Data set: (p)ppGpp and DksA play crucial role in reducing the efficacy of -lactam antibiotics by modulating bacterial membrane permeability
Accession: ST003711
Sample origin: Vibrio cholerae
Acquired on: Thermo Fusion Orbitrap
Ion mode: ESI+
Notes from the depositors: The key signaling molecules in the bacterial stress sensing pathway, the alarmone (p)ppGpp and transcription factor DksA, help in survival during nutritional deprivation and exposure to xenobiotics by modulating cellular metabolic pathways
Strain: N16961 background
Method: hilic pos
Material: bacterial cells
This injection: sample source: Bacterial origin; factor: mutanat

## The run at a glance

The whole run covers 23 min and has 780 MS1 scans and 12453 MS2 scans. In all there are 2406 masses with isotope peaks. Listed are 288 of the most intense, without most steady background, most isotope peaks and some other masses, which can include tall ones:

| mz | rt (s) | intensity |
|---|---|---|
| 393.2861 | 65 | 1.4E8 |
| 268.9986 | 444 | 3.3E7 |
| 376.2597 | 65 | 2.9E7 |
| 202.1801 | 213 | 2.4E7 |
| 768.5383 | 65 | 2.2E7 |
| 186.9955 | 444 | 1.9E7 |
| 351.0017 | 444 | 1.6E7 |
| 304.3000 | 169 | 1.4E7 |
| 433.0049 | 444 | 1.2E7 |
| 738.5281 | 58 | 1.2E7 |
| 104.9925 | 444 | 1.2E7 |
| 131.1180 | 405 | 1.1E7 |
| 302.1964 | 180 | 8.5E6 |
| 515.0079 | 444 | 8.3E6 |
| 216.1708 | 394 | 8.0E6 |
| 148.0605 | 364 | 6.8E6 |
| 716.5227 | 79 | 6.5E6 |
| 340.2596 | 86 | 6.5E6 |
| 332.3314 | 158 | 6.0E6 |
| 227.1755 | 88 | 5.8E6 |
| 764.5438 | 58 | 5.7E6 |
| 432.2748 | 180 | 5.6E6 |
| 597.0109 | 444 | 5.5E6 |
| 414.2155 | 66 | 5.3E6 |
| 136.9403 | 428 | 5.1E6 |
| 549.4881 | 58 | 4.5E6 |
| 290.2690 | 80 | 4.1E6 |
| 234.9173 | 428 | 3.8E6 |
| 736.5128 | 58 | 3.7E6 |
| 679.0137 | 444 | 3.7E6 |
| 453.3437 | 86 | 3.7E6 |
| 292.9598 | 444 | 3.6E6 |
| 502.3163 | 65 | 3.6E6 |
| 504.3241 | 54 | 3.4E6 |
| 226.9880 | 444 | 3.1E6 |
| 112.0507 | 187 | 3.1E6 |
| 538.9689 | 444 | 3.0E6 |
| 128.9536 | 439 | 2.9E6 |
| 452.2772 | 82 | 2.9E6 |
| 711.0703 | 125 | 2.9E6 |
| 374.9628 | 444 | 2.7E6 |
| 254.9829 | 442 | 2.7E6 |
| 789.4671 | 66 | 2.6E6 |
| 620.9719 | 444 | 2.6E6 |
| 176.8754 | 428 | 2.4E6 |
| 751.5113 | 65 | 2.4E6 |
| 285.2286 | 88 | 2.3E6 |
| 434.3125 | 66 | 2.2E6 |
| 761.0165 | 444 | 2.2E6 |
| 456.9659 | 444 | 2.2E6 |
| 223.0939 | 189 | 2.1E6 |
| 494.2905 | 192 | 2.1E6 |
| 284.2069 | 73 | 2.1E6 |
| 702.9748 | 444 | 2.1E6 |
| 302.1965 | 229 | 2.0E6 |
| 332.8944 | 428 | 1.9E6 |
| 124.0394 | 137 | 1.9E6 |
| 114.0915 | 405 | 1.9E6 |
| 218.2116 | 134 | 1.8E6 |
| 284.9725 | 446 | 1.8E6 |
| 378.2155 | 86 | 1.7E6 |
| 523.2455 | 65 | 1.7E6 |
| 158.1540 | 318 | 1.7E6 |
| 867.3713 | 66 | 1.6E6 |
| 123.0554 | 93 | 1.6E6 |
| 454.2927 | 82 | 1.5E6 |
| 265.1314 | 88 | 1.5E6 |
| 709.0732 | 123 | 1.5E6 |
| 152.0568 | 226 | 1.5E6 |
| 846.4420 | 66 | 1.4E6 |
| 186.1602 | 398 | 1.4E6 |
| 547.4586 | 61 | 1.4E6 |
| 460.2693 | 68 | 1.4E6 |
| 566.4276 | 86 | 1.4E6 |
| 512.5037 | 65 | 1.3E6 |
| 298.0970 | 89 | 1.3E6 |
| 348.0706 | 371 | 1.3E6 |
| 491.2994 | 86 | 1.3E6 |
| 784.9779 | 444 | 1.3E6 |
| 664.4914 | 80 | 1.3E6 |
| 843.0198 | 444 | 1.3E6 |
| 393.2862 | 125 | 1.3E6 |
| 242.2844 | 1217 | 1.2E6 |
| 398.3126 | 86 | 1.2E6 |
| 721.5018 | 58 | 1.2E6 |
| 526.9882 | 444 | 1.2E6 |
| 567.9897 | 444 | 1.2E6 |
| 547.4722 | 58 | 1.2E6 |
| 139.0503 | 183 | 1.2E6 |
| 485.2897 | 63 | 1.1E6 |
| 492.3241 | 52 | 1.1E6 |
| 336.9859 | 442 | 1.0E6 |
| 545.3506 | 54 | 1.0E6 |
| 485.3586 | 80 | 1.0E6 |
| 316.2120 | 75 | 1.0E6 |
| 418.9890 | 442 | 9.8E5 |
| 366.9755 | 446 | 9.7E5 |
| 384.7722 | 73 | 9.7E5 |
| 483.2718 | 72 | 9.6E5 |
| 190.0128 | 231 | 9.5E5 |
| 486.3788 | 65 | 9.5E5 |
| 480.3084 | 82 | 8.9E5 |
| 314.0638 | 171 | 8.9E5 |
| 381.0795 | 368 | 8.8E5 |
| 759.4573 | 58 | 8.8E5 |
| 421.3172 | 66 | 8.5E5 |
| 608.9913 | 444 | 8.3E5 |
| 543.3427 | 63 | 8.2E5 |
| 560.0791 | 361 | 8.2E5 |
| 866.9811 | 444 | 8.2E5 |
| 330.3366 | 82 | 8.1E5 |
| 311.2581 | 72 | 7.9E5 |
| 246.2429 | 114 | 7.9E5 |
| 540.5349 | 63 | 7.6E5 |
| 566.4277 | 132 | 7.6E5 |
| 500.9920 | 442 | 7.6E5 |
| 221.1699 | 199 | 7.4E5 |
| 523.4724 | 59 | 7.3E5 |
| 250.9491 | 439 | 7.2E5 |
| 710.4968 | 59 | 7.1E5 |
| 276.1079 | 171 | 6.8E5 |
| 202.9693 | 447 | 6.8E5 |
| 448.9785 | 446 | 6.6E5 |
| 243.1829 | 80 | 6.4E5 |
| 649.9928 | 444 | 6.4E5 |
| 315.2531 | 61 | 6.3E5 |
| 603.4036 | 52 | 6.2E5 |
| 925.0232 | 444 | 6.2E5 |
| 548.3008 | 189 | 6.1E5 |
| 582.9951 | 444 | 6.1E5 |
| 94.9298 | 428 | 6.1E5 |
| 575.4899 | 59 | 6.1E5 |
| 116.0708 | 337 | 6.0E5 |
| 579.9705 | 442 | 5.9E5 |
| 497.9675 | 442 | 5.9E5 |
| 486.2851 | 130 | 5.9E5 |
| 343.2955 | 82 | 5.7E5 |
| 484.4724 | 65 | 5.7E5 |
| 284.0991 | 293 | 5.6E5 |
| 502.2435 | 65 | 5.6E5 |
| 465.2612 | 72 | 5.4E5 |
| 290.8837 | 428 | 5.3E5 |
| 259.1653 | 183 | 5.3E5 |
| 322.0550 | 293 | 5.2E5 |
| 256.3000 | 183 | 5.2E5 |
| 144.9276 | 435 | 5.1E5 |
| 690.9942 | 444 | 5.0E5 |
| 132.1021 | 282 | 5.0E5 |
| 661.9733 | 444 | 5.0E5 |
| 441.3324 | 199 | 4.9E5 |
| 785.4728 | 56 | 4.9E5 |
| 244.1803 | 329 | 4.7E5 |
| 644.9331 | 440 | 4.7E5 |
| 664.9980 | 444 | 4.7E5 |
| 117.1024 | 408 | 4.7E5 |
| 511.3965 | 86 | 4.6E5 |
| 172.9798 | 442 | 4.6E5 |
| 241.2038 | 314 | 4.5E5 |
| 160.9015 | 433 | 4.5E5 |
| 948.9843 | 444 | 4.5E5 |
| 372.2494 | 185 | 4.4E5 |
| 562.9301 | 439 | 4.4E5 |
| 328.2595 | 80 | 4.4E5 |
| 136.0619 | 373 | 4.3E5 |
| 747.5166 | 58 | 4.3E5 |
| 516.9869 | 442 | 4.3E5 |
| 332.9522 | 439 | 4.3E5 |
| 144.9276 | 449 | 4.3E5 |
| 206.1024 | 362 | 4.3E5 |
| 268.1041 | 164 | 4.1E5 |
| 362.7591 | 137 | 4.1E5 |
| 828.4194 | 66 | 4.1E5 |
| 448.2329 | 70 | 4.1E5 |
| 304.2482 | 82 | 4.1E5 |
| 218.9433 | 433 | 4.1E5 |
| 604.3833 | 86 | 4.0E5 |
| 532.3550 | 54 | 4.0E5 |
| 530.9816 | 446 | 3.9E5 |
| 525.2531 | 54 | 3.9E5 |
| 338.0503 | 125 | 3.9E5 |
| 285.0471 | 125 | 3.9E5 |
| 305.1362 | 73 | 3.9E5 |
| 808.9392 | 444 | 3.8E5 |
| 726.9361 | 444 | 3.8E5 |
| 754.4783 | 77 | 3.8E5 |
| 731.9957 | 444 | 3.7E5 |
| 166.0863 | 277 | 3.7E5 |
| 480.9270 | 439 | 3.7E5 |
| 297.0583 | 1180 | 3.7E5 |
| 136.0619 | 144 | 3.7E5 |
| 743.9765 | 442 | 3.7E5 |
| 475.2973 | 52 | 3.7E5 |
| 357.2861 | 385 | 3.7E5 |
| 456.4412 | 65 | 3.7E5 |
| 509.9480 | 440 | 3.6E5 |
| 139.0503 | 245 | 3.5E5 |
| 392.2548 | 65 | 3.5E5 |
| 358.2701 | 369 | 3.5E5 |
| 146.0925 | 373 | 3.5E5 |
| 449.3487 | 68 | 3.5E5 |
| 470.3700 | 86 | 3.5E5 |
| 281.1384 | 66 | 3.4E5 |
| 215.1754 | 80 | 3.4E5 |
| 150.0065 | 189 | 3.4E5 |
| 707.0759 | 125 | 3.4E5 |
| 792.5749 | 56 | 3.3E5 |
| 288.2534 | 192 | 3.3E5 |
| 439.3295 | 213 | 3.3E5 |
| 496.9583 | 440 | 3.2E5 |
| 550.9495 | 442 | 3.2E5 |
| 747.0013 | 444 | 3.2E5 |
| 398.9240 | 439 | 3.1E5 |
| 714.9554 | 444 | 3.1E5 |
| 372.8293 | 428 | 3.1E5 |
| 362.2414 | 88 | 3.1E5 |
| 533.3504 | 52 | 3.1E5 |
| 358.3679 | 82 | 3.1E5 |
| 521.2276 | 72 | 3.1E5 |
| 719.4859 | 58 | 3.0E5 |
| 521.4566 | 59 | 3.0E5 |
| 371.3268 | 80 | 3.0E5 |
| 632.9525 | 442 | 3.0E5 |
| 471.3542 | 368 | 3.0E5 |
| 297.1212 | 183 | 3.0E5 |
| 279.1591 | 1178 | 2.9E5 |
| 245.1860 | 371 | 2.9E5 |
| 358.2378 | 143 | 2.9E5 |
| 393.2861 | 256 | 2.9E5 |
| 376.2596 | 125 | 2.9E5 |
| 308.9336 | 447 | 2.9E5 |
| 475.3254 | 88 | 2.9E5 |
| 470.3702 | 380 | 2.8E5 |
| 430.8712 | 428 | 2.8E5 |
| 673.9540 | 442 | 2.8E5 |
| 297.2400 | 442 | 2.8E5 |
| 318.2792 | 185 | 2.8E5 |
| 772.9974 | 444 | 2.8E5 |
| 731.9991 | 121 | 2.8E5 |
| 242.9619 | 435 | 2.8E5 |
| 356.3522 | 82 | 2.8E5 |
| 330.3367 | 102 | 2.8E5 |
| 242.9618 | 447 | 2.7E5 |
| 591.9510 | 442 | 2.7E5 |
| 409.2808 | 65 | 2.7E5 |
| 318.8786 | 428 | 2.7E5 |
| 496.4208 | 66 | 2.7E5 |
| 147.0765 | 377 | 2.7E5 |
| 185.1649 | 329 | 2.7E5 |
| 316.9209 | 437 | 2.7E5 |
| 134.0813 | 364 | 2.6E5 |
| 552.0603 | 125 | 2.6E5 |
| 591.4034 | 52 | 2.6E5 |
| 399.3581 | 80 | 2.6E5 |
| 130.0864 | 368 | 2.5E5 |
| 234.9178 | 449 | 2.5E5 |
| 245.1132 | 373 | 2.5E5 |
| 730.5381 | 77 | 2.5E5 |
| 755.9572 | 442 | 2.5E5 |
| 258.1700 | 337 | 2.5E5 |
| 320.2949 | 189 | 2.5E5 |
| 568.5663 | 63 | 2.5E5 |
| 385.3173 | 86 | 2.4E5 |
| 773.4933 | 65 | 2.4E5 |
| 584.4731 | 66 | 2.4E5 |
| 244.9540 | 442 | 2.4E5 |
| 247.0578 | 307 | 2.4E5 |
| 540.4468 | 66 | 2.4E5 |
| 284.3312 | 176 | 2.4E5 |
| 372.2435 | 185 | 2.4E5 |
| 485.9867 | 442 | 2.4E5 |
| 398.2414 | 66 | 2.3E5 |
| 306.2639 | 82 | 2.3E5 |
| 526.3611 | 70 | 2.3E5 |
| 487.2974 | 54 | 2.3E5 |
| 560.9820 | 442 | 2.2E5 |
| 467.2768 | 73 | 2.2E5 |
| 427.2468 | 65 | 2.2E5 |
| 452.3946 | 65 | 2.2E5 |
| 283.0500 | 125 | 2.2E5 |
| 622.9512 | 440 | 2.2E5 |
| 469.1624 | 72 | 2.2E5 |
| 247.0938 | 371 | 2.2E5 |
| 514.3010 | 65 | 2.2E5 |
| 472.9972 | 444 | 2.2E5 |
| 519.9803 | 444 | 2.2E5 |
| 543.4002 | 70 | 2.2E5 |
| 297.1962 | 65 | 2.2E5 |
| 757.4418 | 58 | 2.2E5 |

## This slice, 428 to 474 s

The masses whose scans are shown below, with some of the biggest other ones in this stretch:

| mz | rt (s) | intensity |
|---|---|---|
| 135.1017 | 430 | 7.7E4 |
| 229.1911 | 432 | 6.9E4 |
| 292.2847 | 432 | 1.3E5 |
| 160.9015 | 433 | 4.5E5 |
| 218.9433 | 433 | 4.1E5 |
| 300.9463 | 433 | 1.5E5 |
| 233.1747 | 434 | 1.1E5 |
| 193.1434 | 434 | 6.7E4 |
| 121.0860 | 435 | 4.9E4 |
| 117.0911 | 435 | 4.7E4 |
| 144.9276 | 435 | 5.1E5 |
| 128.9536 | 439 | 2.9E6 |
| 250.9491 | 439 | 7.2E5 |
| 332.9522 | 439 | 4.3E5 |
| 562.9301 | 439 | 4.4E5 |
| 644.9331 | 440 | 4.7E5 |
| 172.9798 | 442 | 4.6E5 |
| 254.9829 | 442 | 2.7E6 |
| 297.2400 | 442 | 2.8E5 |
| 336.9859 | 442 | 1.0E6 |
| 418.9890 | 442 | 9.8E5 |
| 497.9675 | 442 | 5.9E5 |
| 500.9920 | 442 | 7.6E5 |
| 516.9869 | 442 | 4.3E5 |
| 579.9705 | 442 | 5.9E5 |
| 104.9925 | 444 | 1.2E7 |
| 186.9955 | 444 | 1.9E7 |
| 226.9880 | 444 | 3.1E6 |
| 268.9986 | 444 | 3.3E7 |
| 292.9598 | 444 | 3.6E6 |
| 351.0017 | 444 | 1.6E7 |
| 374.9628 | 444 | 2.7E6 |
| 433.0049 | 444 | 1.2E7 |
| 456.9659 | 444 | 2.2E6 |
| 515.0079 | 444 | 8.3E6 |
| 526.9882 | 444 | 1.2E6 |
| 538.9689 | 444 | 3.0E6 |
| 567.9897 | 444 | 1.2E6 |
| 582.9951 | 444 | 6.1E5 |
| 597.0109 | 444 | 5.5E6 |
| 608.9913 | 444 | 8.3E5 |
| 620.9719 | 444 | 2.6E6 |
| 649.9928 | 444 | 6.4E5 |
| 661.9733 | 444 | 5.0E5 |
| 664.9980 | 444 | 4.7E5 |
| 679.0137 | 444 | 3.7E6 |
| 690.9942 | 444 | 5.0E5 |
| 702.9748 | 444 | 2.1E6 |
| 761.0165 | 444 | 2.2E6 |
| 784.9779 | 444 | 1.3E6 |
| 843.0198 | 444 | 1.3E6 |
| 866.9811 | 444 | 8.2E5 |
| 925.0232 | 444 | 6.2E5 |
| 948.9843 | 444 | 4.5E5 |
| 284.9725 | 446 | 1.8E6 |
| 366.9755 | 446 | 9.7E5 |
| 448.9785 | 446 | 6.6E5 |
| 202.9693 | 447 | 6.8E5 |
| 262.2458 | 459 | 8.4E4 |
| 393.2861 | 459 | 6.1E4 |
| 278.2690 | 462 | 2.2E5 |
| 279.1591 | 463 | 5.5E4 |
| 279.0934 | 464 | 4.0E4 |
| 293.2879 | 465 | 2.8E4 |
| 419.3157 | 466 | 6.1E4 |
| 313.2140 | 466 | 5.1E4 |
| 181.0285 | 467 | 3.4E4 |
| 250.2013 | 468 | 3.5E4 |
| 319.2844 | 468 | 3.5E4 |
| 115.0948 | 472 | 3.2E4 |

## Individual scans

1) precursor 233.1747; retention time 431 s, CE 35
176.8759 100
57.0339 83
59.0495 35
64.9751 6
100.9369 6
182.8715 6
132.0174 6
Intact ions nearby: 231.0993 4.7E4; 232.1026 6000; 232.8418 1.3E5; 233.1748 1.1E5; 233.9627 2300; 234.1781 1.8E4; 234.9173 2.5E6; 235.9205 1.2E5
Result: Composition C12H25O4+; not identified further. This scan alone may not settle the call. (p = 0.93) The spectrum may be mixed.
Candidates for C12H24O4 [M+H]+, with the chance of each:
CC=COCC(C)OCC(C)OCC(C)O 5%
CC=COC(C)COCC(C)OCC(C)O (in silico) 5%
3-[3-(3-prop-2-enoxypropoxy)propoxy]propan-1-ol, C=CCOCCCOCCCOCCCO 4%
something else 86%
Fragment ions:
57.0339 C3H5O+
59.0495 C3H7O+

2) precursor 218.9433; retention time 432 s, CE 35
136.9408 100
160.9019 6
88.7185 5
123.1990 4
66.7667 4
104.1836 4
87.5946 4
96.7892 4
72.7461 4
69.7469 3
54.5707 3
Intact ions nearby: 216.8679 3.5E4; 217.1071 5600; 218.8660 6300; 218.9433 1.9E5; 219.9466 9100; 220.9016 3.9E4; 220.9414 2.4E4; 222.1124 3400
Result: Reads as salt cluster ion (C2H6O6PNaK+). This scan alone may not settle the call. (p = 0.95)

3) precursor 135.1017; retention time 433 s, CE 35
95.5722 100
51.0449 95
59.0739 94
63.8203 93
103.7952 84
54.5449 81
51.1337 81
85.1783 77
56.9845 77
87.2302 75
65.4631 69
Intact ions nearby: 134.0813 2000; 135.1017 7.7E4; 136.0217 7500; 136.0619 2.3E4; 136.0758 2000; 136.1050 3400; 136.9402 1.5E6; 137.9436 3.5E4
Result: Best ion formula, uncertain: C6H15O3+. Much of the strong signal is not assigned to this ion.

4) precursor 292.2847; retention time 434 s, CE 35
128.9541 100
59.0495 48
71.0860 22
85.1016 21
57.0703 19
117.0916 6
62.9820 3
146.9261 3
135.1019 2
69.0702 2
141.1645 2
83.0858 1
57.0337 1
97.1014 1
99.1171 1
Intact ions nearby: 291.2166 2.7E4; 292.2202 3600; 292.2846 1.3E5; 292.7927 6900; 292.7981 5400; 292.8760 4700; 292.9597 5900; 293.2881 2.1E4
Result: Likely formula C16H34O3 ([M+NH4]+, ion C16H38NO3+). (p = 0.85).
Candidates for C16H34O3 [M+NH4]+, with the chance of each:
1-(1-decoxypropan-2-yloxy)propan-2-ol, CCCCCCCCCCOCC(C)OCC(C)O 11%
something else 89%
Fragment ions:
57.0703 C4H9+
59.0495 C3H7O+
71.0860 C5H11+
85.1016 C6H13+
117.0916 C6H13O2+

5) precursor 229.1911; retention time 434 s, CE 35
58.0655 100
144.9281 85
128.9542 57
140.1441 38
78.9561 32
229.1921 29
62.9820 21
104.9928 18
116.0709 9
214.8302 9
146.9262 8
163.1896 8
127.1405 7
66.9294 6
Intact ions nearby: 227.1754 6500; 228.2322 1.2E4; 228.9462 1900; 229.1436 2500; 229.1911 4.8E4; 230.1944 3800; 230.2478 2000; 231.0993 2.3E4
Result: No confident match or formula.

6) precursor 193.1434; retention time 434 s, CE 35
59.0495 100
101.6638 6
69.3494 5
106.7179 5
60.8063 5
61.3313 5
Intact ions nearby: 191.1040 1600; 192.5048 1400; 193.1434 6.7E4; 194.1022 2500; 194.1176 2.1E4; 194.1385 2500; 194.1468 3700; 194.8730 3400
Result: Composition C9H21O4+; not identified further. This scan alone may not settle the call. (p = 0.95).
Fragment ions:
59.0495 C3H7O+

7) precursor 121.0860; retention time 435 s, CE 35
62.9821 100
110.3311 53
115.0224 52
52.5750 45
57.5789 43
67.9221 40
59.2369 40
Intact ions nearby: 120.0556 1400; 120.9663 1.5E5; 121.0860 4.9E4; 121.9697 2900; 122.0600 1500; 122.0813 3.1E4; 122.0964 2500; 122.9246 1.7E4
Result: Best ion formula, uncertain: C5H13O3+. Much of the strong signal is not assigned to this ion. The spectrum may be mixed.

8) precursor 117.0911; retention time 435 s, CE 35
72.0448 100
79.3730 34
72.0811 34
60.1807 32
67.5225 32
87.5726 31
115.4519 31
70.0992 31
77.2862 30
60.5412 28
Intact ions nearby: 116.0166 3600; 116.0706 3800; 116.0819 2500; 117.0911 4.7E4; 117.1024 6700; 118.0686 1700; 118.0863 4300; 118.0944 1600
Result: Likely formula C6H12O2 ([M+H]+, ion C6H13O2+). Much of the strong signal is not assigned to this ion.

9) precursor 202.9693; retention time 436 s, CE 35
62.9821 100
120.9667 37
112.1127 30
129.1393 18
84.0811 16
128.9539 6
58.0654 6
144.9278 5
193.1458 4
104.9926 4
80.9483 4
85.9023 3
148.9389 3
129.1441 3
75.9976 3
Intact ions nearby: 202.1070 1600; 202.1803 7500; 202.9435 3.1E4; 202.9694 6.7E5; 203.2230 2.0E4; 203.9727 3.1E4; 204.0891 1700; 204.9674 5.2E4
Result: Reads as salt cluster ion (C4H6O4Na2K+). (p = 0.95)

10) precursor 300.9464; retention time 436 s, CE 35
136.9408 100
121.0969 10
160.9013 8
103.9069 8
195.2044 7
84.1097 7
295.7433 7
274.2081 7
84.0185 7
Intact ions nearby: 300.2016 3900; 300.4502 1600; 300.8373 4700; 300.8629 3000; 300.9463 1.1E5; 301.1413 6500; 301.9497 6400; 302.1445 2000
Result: Reads as salt cluster ion (C6H9O6Na2K2+). This scan alone may not settle the call. (p = 0.95)

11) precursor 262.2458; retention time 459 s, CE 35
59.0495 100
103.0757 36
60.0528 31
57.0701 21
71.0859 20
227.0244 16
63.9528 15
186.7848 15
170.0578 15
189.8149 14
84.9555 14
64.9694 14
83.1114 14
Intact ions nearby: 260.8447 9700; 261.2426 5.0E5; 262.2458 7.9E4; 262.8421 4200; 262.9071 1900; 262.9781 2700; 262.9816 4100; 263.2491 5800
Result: Likely formula C15H32O3 ([M+H]+, ion C15H33O3+). What was isolated is the M+1 isotope of that ion. (p = 0.90)

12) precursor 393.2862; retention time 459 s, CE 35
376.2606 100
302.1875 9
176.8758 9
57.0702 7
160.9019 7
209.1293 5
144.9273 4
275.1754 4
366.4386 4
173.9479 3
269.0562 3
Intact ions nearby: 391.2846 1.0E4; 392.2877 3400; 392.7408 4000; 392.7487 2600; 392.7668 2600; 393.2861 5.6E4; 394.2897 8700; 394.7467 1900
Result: [M+NH4]+ of C21H33N3O3; a weak lead is CC(C)(C)C(=O)Nc1cc(NC(=O)C(C)(C)C)cc(NC(=O)C(C)(C)C)c1 or something close to it. (p = 0.51).
Candidates for C21H33N3O3 [M+NH4]+, with the chance of each:
CC(C)(C)C(=O)Nc1cc(NC(=O)C(C)(C)C)cc(NC(=O)C(C)(C)C)c1 42%
something else 58%
Fragment ions:
57.0702 C4H9+
209.1293 C11H17N2O2+
376.2606 C21H34N3O3+

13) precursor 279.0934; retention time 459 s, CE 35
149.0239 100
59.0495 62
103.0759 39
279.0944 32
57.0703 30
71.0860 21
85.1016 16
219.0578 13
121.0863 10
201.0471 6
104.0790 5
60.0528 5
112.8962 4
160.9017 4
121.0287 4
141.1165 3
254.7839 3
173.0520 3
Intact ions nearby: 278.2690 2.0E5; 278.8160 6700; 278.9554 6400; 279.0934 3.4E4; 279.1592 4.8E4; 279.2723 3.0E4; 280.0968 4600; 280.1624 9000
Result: Best ion formula, uncertain: C18H16OP+. The spectrum may be mixed.

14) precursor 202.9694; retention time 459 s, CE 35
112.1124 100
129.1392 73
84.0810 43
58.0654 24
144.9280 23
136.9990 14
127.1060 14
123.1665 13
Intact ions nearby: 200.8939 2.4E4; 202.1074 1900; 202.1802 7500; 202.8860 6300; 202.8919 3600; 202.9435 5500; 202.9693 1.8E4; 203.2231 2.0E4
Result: Reads as salt cluster ion (C4H6O4Na2K+). This scan alone may not settle the call. (p = 0.93) The spectrum may be mixed.

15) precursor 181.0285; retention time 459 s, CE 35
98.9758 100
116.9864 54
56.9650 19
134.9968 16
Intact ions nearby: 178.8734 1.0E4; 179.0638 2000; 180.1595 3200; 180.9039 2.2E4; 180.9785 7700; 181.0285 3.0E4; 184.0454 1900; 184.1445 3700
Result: Reads as inorganic or metal-containing ion. (p = 0.80)

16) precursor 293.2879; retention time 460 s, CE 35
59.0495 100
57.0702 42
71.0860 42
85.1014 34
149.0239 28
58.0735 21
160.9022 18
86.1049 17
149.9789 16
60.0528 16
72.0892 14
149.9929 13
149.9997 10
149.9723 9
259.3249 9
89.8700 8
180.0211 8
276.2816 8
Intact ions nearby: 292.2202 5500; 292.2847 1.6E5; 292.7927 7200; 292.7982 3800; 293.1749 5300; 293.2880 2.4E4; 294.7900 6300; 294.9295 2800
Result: Likely formula C16H34O3 ([M+NH4]+, ion C16H38NO3+). What was isolated is the M+1 isotope of that ion. (p = 0.87)

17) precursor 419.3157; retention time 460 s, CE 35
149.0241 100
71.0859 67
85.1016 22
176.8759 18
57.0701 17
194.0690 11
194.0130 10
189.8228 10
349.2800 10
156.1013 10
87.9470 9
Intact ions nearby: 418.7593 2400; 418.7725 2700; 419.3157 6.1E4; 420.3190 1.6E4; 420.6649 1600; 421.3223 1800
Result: Tentative formulas, best first: C26H43O4+, score 0.65. Assuming C26H43O4+: peaks explained: 149.0241 C8H5O3+, 85.1016 C6H13+, 71.0859 C5H11+, 57.0701 C4H9+. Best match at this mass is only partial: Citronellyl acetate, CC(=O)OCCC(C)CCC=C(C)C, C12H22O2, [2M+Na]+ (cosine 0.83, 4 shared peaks).

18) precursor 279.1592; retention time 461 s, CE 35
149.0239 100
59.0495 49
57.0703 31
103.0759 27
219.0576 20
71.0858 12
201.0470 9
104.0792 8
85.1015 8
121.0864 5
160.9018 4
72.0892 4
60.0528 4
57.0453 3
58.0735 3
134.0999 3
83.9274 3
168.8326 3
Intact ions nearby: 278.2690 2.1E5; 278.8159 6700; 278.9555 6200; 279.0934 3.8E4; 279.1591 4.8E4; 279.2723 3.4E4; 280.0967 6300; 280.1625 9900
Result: Likely formula C16H22O4 ([M+H]+, ion C16H23O4+). (p = 0.82) The spectrum may be mixed.
Candidates for C16H22O4 [M+H]+, with the chance of each:
Octyl hydrogen phthalate, CCCCCCCCOC(=O)c1ccccc1C(=O)O 19%
Diisobutyl phthalate, CC(C)COC(=O)c1ccccc1C(=O)OCC(C)C 7%
Dibutyl phthalate, CCCCOC(=O)c1ccccc1C(=O)OCCCC 5%
something else 69%
Fragment ions:
57.0703 C4H9+
59.0495 C3H7O+
71.0858 C5H11+
85.1015 C6H13+
103.0759 C5H11O2+
121.0864 C5H13O3+
149.0239 C8H5O3+

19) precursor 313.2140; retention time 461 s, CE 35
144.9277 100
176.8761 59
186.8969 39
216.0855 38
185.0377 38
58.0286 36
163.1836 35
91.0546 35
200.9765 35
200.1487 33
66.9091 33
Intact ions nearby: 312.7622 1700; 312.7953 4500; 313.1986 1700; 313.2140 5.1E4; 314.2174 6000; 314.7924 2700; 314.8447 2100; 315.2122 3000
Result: Composition C16H34KO3+; not identified further. This ion alone may not settle the call. Much of the strong signal is not assigned to this ion.

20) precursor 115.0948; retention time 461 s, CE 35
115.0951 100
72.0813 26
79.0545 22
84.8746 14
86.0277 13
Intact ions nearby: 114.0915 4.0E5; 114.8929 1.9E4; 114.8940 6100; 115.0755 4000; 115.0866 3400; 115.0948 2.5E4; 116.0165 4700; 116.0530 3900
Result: Tentatively Caprolactam, OC1=NCCCCC1 (C6H11NO, [M+H]+). What was isolated is the M+1 isotope of that ion. (p = 0.66) The spectrum may be mixed.

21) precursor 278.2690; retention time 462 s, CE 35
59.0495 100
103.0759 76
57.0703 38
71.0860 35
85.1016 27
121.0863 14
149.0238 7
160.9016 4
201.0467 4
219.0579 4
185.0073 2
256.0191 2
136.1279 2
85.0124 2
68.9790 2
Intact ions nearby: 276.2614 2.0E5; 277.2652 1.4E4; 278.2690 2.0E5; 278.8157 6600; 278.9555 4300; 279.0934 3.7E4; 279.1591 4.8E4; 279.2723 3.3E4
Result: [M+NH4]+ of C15H32O3; a weak lead is 1-[2-(2-methoxyethoxy)ethoxy]decane, CCCCCCCCCCOCCOCCOC or something close to it. (p = 0.52). Likely class: Organooxygen compounds.
Fragment ions:
57.0703 C4H9+
59.0495 C3H7O+
71.0860 C5H11+
85.1016 C6H13+
103.0759 C5H11O2+
121.0863 C5H13O3+

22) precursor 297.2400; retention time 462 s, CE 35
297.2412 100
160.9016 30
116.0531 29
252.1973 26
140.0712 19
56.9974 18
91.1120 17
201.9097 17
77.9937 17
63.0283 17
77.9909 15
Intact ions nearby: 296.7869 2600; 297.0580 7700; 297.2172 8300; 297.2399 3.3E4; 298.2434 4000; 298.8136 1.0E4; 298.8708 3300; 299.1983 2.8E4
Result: Composition C16H34NaO3+; not identified further. This ion alone may not settle the call. Much of the strong signal is not assigned to this ion.

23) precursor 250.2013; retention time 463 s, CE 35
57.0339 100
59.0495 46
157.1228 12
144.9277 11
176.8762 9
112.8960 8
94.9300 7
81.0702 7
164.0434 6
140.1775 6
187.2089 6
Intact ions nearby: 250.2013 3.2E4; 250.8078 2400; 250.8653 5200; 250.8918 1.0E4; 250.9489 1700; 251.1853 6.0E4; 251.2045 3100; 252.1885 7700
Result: Best ion formula, uncertain: C12H28NO4+. (p = 0.67).
Candidates for C12H24O4 [M+NH4]+, with the chance of each:
C=CCOCC(C)OCC(C)OCC(C)O 31%
2-[2-(2-prop-2-enoxypropoxy)propoxy]propan-1-ol, C=CCOC(C)COC(C)COC(C)CO 5%
something else 64%
Fragment ions:
57.0339 C3H5O+
59.0495 C3H7O+
81.0702 C6H9+
157.1228 C9H17O2+

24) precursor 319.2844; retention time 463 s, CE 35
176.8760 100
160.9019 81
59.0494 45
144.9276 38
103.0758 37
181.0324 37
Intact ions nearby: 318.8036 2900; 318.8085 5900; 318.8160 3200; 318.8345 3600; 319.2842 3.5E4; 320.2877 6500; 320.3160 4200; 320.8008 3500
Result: Best ion formula, uncertain: C18H39O4+. This ion alone may not settle the call. Much of the strong signal is not assigned to this ion.

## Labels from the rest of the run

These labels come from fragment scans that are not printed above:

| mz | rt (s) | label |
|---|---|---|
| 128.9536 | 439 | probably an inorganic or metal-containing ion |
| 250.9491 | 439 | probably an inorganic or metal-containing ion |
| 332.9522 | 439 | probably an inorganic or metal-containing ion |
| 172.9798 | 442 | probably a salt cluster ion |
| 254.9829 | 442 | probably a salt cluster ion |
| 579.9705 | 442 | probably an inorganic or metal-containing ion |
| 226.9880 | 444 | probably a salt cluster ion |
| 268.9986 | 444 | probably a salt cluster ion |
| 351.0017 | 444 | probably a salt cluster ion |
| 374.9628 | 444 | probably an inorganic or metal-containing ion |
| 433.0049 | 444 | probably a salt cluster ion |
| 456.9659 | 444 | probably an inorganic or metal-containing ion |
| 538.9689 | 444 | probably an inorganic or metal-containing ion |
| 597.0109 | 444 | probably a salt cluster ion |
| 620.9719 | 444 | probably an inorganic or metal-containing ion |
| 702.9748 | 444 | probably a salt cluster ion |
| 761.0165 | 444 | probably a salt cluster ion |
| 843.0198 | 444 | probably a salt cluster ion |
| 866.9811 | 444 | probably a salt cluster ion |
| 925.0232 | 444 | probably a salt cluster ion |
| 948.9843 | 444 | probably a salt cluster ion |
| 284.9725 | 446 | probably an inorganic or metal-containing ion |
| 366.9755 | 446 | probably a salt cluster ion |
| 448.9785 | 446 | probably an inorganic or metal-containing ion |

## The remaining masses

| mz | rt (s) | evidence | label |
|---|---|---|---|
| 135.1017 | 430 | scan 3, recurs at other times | tentatively C6H15O3+ (the spectrum may be mixed) (perhaps background, or a peak's tail) |
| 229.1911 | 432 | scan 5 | no label |
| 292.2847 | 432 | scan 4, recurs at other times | probably C16H34O3 [M+NH4]+ (perhaps background, or a peak's tail) |
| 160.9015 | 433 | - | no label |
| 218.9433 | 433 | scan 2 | probably a salt cluster ion |
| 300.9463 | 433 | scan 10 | probably a salt cluster ion |
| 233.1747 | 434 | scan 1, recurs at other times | probably C12H25O4+ (the spectrum may be mixed) (perhaps background, or a peak's tail) |
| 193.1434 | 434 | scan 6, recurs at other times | probably C9H21O4+ (perhaps background, or a peak's tail) |
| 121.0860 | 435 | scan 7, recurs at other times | tentatively C5H13O3+ (the spectrum may be mixed) (perhaps background, or a peak's tail) |
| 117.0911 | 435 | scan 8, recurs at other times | probably C6H12O2 [M+H]+ (the spectrum may be mixed) (perhaps background, or a peak's tail) |
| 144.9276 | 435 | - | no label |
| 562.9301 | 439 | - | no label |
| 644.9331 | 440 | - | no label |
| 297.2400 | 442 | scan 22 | probably C16H34NaO3+ (the spectrum may be mixed) |
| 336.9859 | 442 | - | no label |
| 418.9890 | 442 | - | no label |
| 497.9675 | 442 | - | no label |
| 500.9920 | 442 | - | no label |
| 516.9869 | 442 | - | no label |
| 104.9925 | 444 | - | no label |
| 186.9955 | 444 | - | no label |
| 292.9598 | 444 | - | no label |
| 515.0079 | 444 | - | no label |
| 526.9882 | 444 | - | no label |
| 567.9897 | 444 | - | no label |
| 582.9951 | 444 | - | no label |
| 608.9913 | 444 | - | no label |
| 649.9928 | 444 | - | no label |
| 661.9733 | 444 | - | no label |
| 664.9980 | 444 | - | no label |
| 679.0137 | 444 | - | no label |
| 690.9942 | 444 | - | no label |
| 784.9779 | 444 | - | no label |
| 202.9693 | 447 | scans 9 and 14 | probably a salt cluster ion |
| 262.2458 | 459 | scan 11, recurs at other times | perhaps an isotope peak of C15H33O3+ (perhaps background, or a peak's tail) |
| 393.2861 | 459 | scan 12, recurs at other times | tentatively CC(C)(C)C(=O)Nc1cc(NC(=O)C(C)(C)C)cc(NC(=O)C(C)(C)C)c1 or an isomer, C21H33N3O3 [M+NH4]+, usually a lab contaminant (perhaps background, or a peak's tail) |
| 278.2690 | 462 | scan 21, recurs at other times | tentatively 1-[2-(2-methoxyethoxy)ethoxy]decane or an isomer, C15H32O3 [M+NH4]+, usually a lab contaminant (perhaps background, or a peak's tail) |
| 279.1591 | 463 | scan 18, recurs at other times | probably C16H22O4 [M+H]+ (the spectrum may be mixed) (perhaps background, or a peak's tail) |
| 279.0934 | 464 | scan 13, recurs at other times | tentatively C18H16OP+ (the spectrum may be mixed) (perhaps background, or a peak's tail) |
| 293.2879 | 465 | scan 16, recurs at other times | perhaps an isotope peak of C16H38NO3+ (perhaps background, or a peak's tail) |
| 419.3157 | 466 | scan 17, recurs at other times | no label (perhaps background, or a peak's tail) |
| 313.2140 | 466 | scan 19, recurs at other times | probably C16H34KO3+ (the spectrum may be mixed) (perhaps background, or a peak's tail) |
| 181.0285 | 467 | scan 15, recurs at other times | probably an inorganic or metal-containing ion (perhaps background, or a peak's tail) |
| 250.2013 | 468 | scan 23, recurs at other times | tentatively C12H28NO4+ (perhaps background, or a peak's tail) |
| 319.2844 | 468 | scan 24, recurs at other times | tentatively C18H39O4+ (the spectrum may be mixed) (perhaps background, or a peak's tail) |
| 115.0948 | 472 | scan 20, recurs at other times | perhaps an isotope peak of C6H12NO+ (perhaps background, or a peak's tail) |